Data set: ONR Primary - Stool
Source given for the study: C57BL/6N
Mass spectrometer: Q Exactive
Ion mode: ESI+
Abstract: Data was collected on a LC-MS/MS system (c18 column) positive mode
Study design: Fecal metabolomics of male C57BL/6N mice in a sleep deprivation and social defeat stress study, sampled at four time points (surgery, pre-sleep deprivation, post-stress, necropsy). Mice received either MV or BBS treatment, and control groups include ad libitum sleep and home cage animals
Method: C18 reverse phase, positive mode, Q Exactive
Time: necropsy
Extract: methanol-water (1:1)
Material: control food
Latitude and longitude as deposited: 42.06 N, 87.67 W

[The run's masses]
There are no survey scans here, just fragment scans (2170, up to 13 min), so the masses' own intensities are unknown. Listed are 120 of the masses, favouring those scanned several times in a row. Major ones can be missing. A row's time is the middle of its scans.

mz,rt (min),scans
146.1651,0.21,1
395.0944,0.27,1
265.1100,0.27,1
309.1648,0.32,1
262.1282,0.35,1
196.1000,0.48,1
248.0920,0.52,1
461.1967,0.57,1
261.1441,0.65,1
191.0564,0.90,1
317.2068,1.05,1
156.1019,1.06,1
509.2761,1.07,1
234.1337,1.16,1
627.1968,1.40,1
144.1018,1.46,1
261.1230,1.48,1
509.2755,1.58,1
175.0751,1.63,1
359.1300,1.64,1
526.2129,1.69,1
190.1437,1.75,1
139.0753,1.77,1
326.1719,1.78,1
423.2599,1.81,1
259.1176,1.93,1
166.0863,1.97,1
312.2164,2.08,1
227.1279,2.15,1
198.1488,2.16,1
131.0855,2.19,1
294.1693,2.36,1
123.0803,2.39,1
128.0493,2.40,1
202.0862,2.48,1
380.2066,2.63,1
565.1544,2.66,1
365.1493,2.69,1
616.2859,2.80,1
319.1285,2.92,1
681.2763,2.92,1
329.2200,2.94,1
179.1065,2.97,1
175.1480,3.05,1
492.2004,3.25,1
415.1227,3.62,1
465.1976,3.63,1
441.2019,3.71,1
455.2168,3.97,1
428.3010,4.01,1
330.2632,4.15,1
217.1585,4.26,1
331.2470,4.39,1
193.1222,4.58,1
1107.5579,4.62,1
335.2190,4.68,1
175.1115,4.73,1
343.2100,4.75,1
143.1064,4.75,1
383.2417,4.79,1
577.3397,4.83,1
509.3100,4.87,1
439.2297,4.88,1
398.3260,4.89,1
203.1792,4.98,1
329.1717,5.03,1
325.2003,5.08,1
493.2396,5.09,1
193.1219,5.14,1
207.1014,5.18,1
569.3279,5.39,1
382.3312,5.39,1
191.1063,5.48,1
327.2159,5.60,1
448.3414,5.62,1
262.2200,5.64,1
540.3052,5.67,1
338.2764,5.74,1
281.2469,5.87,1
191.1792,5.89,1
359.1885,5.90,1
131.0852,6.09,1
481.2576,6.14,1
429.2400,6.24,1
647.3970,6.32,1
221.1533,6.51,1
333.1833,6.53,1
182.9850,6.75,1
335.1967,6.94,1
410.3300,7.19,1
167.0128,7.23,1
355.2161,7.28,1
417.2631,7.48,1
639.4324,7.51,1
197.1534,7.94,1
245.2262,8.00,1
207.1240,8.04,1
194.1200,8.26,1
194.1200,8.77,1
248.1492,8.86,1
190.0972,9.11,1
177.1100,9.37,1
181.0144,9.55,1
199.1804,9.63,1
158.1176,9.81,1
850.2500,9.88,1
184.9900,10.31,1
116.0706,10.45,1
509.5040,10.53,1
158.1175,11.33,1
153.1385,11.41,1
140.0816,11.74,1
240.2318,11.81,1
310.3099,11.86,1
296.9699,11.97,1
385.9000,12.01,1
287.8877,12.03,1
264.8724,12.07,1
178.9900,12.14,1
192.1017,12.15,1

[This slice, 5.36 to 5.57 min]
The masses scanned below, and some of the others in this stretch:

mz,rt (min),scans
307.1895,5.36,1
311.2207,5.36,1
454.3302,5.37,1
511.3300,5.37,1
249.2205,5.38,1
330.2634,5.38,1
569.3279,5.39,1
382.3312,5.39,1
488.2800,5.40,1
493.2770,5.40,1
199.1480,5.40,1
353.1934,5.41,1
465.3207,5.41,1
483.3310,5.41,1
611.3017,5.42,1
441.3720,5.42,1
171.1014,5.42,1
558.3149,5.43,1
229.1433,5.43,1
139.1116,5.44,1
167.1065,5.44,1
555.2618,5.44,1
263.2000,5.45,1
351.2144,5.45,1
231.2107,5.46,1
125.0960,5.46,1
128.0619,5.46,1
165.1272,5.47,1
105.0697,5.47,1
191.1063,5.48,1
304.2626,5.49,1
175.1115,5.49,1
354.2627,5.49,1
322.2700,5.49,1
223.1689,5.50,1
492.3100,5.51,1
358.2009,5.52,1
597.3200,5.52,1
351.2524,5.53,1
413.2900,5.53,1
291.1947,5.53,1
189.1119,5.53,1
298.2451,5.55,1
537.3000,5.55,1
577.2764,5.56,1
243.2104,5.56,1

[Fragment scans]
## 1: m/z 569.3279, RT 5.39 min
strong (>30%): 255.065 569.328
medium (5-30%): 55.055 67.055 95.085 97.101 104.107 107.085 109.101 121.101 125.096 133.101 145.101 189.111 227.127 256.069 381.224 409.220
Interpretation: Fragments with one fitting formula: 145.101 C11H13+, 133.101 C10H13+, 125.096 C8H13O+, 121.101 C9H13+, 109.101 C8H13+, 107.085 C8H11+, 104.107 C5H14NO+, 97.101 C7H13+, 95.085 C7H11+, 67.055 C5H7+, 55.055 C4H7+. No confident formula. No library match.

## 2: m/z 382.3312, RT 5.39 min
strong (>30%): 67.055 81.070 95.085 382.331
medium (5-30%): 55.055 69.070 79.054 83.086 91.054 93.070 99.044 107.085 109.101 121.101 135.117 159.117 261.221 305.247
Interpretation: The ion is C23H44NO3+.
Peak assignments: 382.331: C23H44NO3+ precursor; 305.247: C20H33O2+; 159.117: C12H15+; 135.117: C10H15+; 121.101: C9H13+; 109.101: C8H13+; 107.085: C8H11+; 99.044: C5H7O2+; 95.085: C7H11+; 93.070: C7H9+; 91.054: C7H7+; 83.086: C6H11+; 81.070: C6H9+; 79.054: C6H7+; 69.070: C5H9+; 67.055: C5H7+; 55.055: C4H7+

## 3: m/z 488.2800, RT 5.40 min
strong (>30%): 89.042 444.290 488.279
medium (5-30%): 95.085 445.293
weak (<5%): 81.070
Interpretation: Precursor loses CO2 to 444.290. Fragments with one fitting formula: 95.085 C7H11+. No confident formula. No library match.

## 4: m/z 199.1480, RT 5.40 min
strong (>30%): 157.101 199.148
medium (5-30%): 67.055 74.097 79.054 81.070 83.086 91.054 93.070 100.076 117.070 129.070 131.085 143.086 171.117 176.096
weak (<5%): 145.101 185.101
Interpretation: The ion is C15H19+.
Peak assignments: 199.148: C15H19+ precursor; 171.117: C13H15+ loss of C2H4; 157.101: C12H13+ loss of C3H6; 145.101: C11H13+ loss of C4H6; 143.086: C11H11+ loss of C4H8; 131.085: C10H11+ loss of C5H8; 129.070: C10H9+ loss of C5H10; 117.070: C9H9+ loss of C6H10; 93.070: C7H9+; 91.054: C7H7+; 83.086: C6H11+; 81.070: C6H9+; 79.054: C6H7+; 67.055: C5H7+

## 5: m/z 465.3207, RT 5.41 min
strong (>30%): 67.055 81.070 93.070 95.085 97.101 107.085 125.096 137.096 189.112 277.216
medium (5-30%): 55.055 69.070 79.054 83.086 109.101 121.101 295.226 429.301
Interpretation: Tentative composition C27H45O6+.
Peak assignments: 295.226: C18H31O3+; 277.216: C18H29O2+; 189.112: C9H17O4+; 137.096: C9H13O+; 125.096: C8H13O+; 121.101: C9H13+; 109.101: C8H13+; 107.085: C8H11+; 97.101: C7H13+; 95.085: C7H11+; 93.070: C7H9+; 83.086: C6H11+; 81.070: C6H9+; 79.054: C6H7+; 69.070: C5H9+; 67.055: C5H7+; 55.055: C4H7+

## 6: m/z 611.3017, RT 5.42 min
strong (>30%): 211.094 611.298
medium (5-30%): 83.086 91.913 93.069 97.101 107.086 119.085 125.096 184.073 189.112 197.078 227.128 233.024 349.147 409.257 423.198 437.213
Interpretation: Fragments with one fitting formula: 125.096 C8H13O+, 119.085 C9H11+, 107.086 C8H11+, 97.101 C7H13+, 93.069 C7H9+, 83.086 C6H11+. No confident formula. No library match.

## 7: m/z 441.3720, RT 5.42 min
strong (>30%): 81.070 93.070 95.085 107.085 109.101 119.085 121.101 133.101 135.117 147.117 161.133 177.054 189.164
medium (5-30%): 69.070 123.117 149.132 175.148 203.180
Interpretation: The ion is C30H49O2+. Class: Prenol lipids.
Chance of each structure for C30H48O2 [M+H]+: allobetulone, CC1(C)CCC23CCC4(C)C(CCC5C6(C)CCC(=O)C(C)(C)C6CCC54C)C2C1OC3, p=0.08; Betulinaldehyde, C=C(C)C1CCC2(C=O)CCC3(C)C(CCC4C5(C)CCC(O)C(C)(C)C5CCC43C)C12, p=0.04; CC1(C)CCC23CCC4(C)C(CCC5C6(C)C(=O)CCC(C)(C)C6CCC54C)C2C1OC3, p=0.04; C=C(C=O)C1CCC2(C)CCC3(C)C(CCC4C5(C)CCC(O)C(C)(C)C5CCC43C)C12, p=0.03; none of these, p=0.81
Peak assignments: 203.180: C15H23+; 189.164: C14H21+; 175.148: C13H19+; 161.133: C12H17+; 149.132: C11H17+; 147.117: C11H15+; 135.117: C10H15+; 133.101: C10H13+; 123.117: C9H15+; 121.101: C9H13+; 119.085: C9H11+; 109.101: C8H13+; 107.085: C8H11+; 95.085: C7H11+; 93.070: C7H9+; 81.070: C6H9+; 69.070: C5H9+

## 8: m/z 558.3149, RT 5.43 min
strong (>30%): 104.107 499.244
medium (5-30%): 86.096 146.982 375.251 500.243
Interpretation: Likely formula C26H50NO8P ([M+Na]+, ion C26H50NNaO8P+). Class: Glycerophospholipids.
Peak assignments: 499.244: C23H41NaO8P+ loss of C3H9N; 375.251: C21H36NaO4+; 146.982: C2H5NaO4P+; 104.107: C5H14NO+; 86.096: C5H12N+

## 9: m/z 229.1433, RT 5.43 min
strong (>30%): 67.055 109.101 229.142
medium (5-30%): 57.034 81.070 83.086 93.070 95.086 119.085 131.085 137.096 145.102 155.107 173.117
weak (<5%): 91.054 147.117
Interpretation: Likely formula C12H20O4 ([M+H]+, ion C12H21O4+).
Peak assignments: 229.142: C12H21O4+ precursor; 173.117: C9H17O3+ loss of C3H4O; 155.107: C9H15O2+ loss of C3H6O2; 147.117: C11H15+; 145.102: C11H13+; 137.096: C9H13O+ loss of C3H8O3; 131.085: C10H11+; 119.085: C9H11+; 109.101: C8H13+; 95.086: C7H11+; 93.070: C7H9+; 91.054: C7H7+; 83.086: C6H11+; 81.070: C6H9+; 67.055: C5H7+; 57.034: C3H5O+

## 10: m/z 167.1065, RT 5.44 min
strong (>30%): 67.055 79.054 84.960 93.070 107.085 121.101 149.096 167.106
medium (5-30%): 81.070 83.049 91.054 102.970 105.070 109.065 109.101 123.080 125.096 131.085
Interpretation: The ion is C10H15O2+.
Peak assignments: 167.106: C10H15O2+ precursor; 149.096: C10H13O+ loss of H2O; 131.085: C10H11+ loss of 2 H2O; 125.096: C8H13O+ loss of C2H2O; 123.080: C8H11O+ loss of C2H4O; 121.101: C9H13+ loss of CH2O2; 109.101: C8H13+ loss of C2H2O2; 109.065: C7H9O+ loss of C3H6O; 107.085: C8H11+ loss of C2H4O2; 105.070: C8H9+ loss of C2H6O2; 93.070: C7H9+ loss of C3H6O2; 91.054: C7H7+ loss of C3H8O2; 83.049: C5H7O+ loss of C5H8O; 81.070: C6H9+ loss of C4H6O2; 79.054: C6H7+ loss of C4H8O2; 67.055: C5H7+

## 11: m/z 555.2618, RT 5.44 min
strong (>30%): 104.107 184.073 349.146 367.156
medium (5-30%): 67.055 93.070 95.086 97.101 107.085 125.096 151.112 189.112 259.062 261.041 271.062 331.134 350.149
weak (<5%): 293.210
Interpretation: Fragments with one fitting formula: 151.112 C10H15O+, 125.096 C8H13O+, 107.085 C8H11+, 104.107 C5H14NO+, 97.101 C7H13+, 95.086 C7H11+, 93.070 C7H9+, 67.055 C5H7+. Often a marker: 104.107 (choline); isomers are possible. No confident formula. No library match.

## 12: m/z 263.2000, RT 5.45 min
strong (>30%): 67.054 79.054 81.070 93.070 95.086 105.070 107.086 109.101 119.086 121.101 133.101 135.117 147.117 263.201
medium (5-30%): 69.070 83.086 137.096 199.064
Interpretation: A weak lead: FA 17:3;O, C17H28O3, [M+H-H2O]+.
Peak assignments: 263.201: C17H27O2+ precursor; 147.117: C11H15+; 137.096: C9H13O+; 135.117: C10H15+; 133.101: C10H13+; 121.101: C9H13+; 119.086: C9H11+; 109.101: C8H13+; 107.086: C8H11+; 105.070: C8H9+; 95.086: C7H11+; 93.070: C7H9+; 83.086: C6H11+; 81.070: C6H9+; 79.054: C6H7+; 69.070: C5H9+; 67.054: C5H7+

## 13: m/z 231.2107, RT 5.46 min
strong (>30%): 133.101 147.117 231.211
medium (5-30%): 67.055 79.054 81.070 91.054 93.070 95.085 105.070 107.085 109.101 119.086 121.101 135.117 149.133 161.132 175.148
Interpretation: The ion is C17H27+.
Peak assignments: 231.211: C17H27+ precursor; 175.148: C13H19+ loss of C4H8; 161.132: C12H17+ loss of C5H10; 149.133: C11H17+ loss of C6H10; 147.117: C11H15+ loss of C6H12; 135.117: C10H15+ loss of C7H12; 133.101: C10H13+ loss of C7H14; 121.101: C9H13+; 119.086: C9H11+; 109.101: C8H13+; 107.085: C8H11+; 105.070: C8H9+; 95.085: C7H11+; 93.070: C7H9+; 91.054: C7H7+; 81.070: C6H9+; 79.054: C6H7+; 67.055: C5H7+

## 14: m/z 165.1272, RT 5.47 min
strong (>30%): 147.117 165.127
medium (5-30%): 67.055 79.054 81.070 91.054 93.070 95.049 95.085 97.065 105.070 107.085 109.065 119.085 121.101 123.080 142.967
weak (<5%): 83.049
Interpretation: The ion is C11H17O+.
Peak assignments: 165.127: C11H17O+ precursor; 147.117: C11H15+ loss of H2O; 123.080: C8H11O+ loss of C3H6; 121.101: C9H13+ loss of C2H4O; 119.085: C9H11+ loss of C2H6O; 109.065: C7H9O+ loss of C4H8; 107.085: C8H11+ loss of C3H6O; 105.070: C8H9+ loss of C3H8O; 97.065: C6H9O+ loss of C5H8; 95.085: C7H11+ loss of C4H6O; 95.049: C6H7O+ loss of C5H10; 93.070: C7H9+ loss of C4H8O; 91.054: C7H7+ loss of C4H10O; 83.049: C5H7O+ loss of C6H10; 81.070: C6H9+ loss of C5H8O; 79.054: C6H7+ loss of C5H10O; 67.055: C5H7+ loss of C6H10O

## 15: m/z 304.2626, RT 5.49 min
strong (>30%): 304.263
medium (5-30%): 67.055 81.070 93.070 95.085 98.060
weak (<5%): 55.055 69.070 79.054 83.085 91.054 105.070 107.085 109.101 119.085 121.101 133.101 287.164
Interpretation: Tentative composition C20H34NO+.
Chance of each structure for C20H33NO [M+H]+: CCC=CCC=CCC=CCCCCCCCC1=NCCO1 (in silico), p=0.12; none of these, p=0.88
Peak assignments: 304.263: C20H34NO+ precursor; 133.101: C10H13+; 121.101: C9H13+; 119.085: C9H11+; 109.101: C8H13+; 107.085: C8H11+; 105.070: C8H9+; 98.060: C5H8NO+; 95.085: C7H11+; 93.070: C7H9+; 91.054: C7H7+; 83.085: C6H11+; 81.070: C6H9+; 79.054: C6H7+; 69.070: C5H9+; 67.055: C5H7+; 55.055: C4H7+

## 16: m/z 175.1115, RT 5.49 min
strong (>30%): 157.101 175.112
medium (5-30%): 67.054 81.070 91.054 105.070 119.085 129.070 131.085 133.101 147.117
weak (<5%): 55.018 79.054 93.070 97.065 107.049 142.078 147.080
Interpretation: The ion is C12H15O+.
Peak assignments: 175.112: C12H15O+ precursor; 157.101: C12H13+ loss of H2O; 147.117: C11H15+ loss of CO; 147.080: C10H11O+ loss of C2H4; 133.101: C10H13+ loss of C2H2O; 131.085: C10H11+ loss of C2H4O; 129.070: C10H9+ loss of C2H6O; 119.085: C9H11+ loss of C3H4O; 107.049: C7H7O+ loss of C5H8; 105.070: C8H9+ loss of C4H6O; 97.065: C6H9O+ loss of C6H6; 93.070: C7H9+ loss of C5H6O; 91.054: C7H7+ loss of C5H8O; 81.070: C6H9+ loss of C6H6O; 79.054: C6H7+ loss of C6H8O; 67.054: C5H7+; 55.018: C3H3O+

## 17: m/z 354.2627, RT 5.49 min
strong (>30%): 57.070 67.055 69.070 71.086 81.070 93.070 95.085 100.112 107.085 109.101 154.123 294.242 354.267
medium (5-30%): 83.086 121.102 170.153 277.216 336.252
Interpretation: Likely formula C20H35NO4 ([M+H]+, ion C20H36NO4+).
Peak assignments: 354.267: C20H36NO4+ precursor; 336.252: C20H34NO3+ loss of H2O; 294.242: C18H32NO2+ loss of C2H4O2; 277.216: C18H29O2+ loss of C2H7NO2; 170.153: C10H20NO+; 154.123: C9H16NO+; 121.102: C9H13+; 109.101: C8H13+; 107.085: C8H11+; 100.112: C6H14N+; 95.085: C7H11+; 93.070: C7H9+; 83.086: C6H11+; 81.070: C6H9+; 71.086: C5H11+; 69.070: C5H9+; 67.055: C5H7+; 57.070: C4H9+

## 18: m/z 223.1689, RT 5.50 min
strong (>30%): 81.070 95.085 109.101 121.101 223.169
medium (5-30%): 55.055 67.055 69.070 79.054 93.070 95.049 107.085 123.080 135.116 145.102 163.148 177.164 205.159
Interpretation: The ion is C14H23O2+.
Peak assignments: 223.169: C14H23O2+ precursor; 205.159: C14H21O+ loss of H2O; 177.164: C13H21+ loss of CH2O2; 163.148: C12H19+ loss of C2H4O2; 145.102: C11H13+; 135.116: C10H15+ loss of C4H8O2; 123.080: C8H11O+; 121.101: C9H13+; 109.101: C8H13+; 107.085: C8H11+; 95.085: C7H11+; 95.049: C6H7O+; 93.070: C7H9+; 81.070: C6H9+; 79.054: C6H7+; 69.070: C5H9+; 67.055: C5H7+; 55.055: C4H7+

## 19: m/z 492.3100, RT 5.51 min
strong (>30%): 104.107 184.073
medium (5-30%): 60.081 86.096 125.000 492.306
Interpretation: lysophosphatidylcholine; LPC 16:2; C24H46NO7P; [M+H]+.
Peak assignments: 492.306: C24H47NO7P+ precursor; 184.073: C5H15NO4P+; 125.000: C2H6O4P+; 104.107: C5H14NO+; 86.096: C5H12N+; 60.081: C3H10N+

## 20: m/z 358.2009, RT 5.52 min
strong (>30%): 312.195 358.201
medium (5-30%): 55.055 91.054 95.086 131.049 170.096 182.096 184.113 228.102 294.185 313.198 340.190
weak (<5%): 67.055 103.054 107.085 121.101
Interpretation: The ion is C21H28NO4+.
Peak assignments: 358.201: C21H28NO4+ precursor; 340.190: C21H26NO3+ loss of H2O; 312.195: C20H26NO2+ loss of CH2O2; 294.185: C20H24NO+ loss of CH2O2 + H2O; 228.102: C14H14NO2+; 184.113: C13H14N+; 182.096: C13H12N+; 170.096: C12H12N+; 131.049: C9H7O+; 121.101: C9H13+; 107.085: C8H11+; 103.054: C8H7+; 95.086: C7H11+; 91.054: C7H7+; 67.055: C5H7+; 55.055: C4H7+

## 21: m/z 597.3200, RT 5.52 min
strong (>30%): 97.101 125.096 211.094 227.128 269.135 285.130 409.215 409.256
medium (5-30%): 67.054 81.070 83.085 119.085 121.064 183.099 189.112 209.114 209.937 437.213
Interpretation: Fragments with one fitting formula: 125.096 C8H13O+, 121.064 C8H9O+, 97.101 C7H13+, 83.085 C6H11+, 81.070 C6H9+, 67.054 C5H7+. No confident formula. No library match.

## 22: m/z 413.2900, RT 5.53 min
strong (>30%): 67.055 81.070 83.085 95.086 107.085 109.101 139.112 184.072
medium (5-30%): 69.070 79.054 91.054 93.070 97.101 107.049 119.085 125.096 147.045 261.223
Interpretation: Fragments with one fitting formula: 139.112 C9H15O+, 125.096 C8H13O+, 119.085 C9H11+, 109.101 C8H13+, 107.085 C8H11+, 97.101 C7H13+, 95.086 C7H11+, 93.070 C7H9+, 91.054 C7H7+, 83.085 C6H11+, 81.070 C6H9+, 79.054 C6H7+, 69.070 C5H9+, 67.055 C5H7+. Often a marker: 91.054 (benzyl or tropylium); isomers are possible. No confident formula. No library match.

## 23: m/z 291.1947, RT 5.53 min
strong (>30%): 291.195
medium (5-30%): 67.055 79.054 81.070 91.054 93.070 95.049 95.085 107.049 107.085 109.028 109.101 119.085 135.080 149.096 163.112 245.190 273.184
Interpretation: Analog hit: FA 18:4 | [M+H]+ | delta +13.9793 | +O -H2. So [M+H]+ of C18H26O3. Probably CH2 oxidized to a carbonyl; the site is not known. The link is tentative.
Peak assignments: 291.195: C18H27O3+ precursor; 273.184: C18H25O2+ loss of H2O; 163.112: C11H15O+; 149.096: C10H13O+; 135.080: C9H11O+; 119.085: C9H11+; 109.101: C8H13+; 109.028: C6H5O2+; 107.085: C8H11+; 107.049: C7H7O+; 95.085: C7H11+; 95.049: C6H7O+; 93.070: C7H9+; 91.054: C7H7+; 81.070: C6H9+; 79.054: C6H7+; 67.055: C5H7+

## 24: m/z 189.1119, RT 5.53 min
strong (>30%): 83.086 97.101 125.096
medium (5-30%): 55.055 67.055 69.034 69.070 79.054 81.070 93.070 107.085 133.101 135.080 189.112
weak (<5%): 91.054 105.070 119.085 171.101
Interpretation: [M+H]+, C9H16O4, O=C(O)CCCCCCCC(=O)O, Azelaic acid [level 2] Shorthand FA 9:1;O2. Class: Lipids and lipid-like molecules > Fatty Acyls.
Peak assignments: 189.112: C9H17O4+ precursor; 171.101: C9H15O3+ loss of H2O; 135.080: C9H11O+ loss of 3 H2O; 125.096: C8H13O+ loss of CH2O2 + H2O; 107.085: C8H11+; 97.101: C7H13+ loss of C2H4O4; 93.070: C7H9+; 91.054: C7H7+; 83.086: C6H11+; 81.070: C6H9+; 79.054: C6H7+; 69.070: C5H9+; 69.034: C4H5O+; 67.055: C5H7+; 55.055: C4H7+

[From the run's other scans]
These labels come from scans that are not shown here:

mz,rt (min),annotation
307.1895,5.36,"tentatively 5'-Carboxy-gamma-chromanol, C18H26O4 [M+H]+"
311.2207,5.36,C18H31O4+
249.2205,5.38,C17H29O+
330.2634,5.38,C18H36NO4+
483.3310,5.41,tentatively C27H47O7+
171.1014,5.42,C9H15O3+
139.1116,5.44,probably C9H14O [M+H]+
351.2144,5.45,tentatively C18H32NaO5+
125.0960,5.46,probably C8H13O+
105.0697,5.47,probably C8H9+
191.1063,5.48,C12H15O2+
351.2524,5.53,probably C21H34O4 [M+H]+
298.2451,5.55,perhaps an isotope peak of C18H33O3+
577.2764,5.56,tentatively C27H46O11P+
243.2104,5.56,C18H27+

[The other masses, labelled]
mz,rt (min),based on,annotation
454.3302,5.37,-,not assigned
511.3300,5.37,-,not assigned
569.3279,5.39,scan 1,not assigned
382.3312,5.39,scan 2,C23H44NO3+
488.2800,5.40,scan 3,not assigned
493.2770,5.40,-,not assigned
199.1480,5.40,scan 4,C15H19+
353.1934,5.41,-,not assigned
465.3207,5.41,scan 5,tentatively C27H45O6+
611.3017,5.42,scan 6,not assigned
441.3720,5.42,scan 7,C30H49O2+
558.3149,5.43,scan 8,probably C26H50NO8P [M+Na]+
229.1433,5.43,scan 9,probably C12H20O4 [M+H]+
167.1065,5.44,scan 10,C10H15O2+
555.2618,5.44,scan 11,not assigned
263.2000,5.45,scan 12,"tentatively FA 17:3;O, C17H28O3 [M+H-H2O]+"
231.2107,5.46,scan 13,C17H27+
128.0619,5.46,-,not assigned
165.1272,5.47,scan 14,C11H17O+
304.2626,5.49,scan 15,tentatively C20H34NO+
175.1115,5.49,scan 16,C12H15O+
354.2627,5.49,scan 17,probably C20H35NO4 [M+H]+
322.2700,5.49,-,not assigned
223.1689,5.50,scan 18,C14H23O2+
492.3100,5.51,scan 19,"LPC 16:2, C24H46NO7P [M+H]+"
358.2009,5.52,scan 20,C21H28NO4+
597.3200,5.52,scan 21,not assigned
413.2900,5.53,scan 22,not assigned
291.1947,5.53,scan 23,probably C18H26O3 [M+H]+
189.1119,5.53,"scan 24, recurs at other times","putatively Azelaic acid, C9H16O4 [M+H]+ (perhaps background, or a peak's tail)"
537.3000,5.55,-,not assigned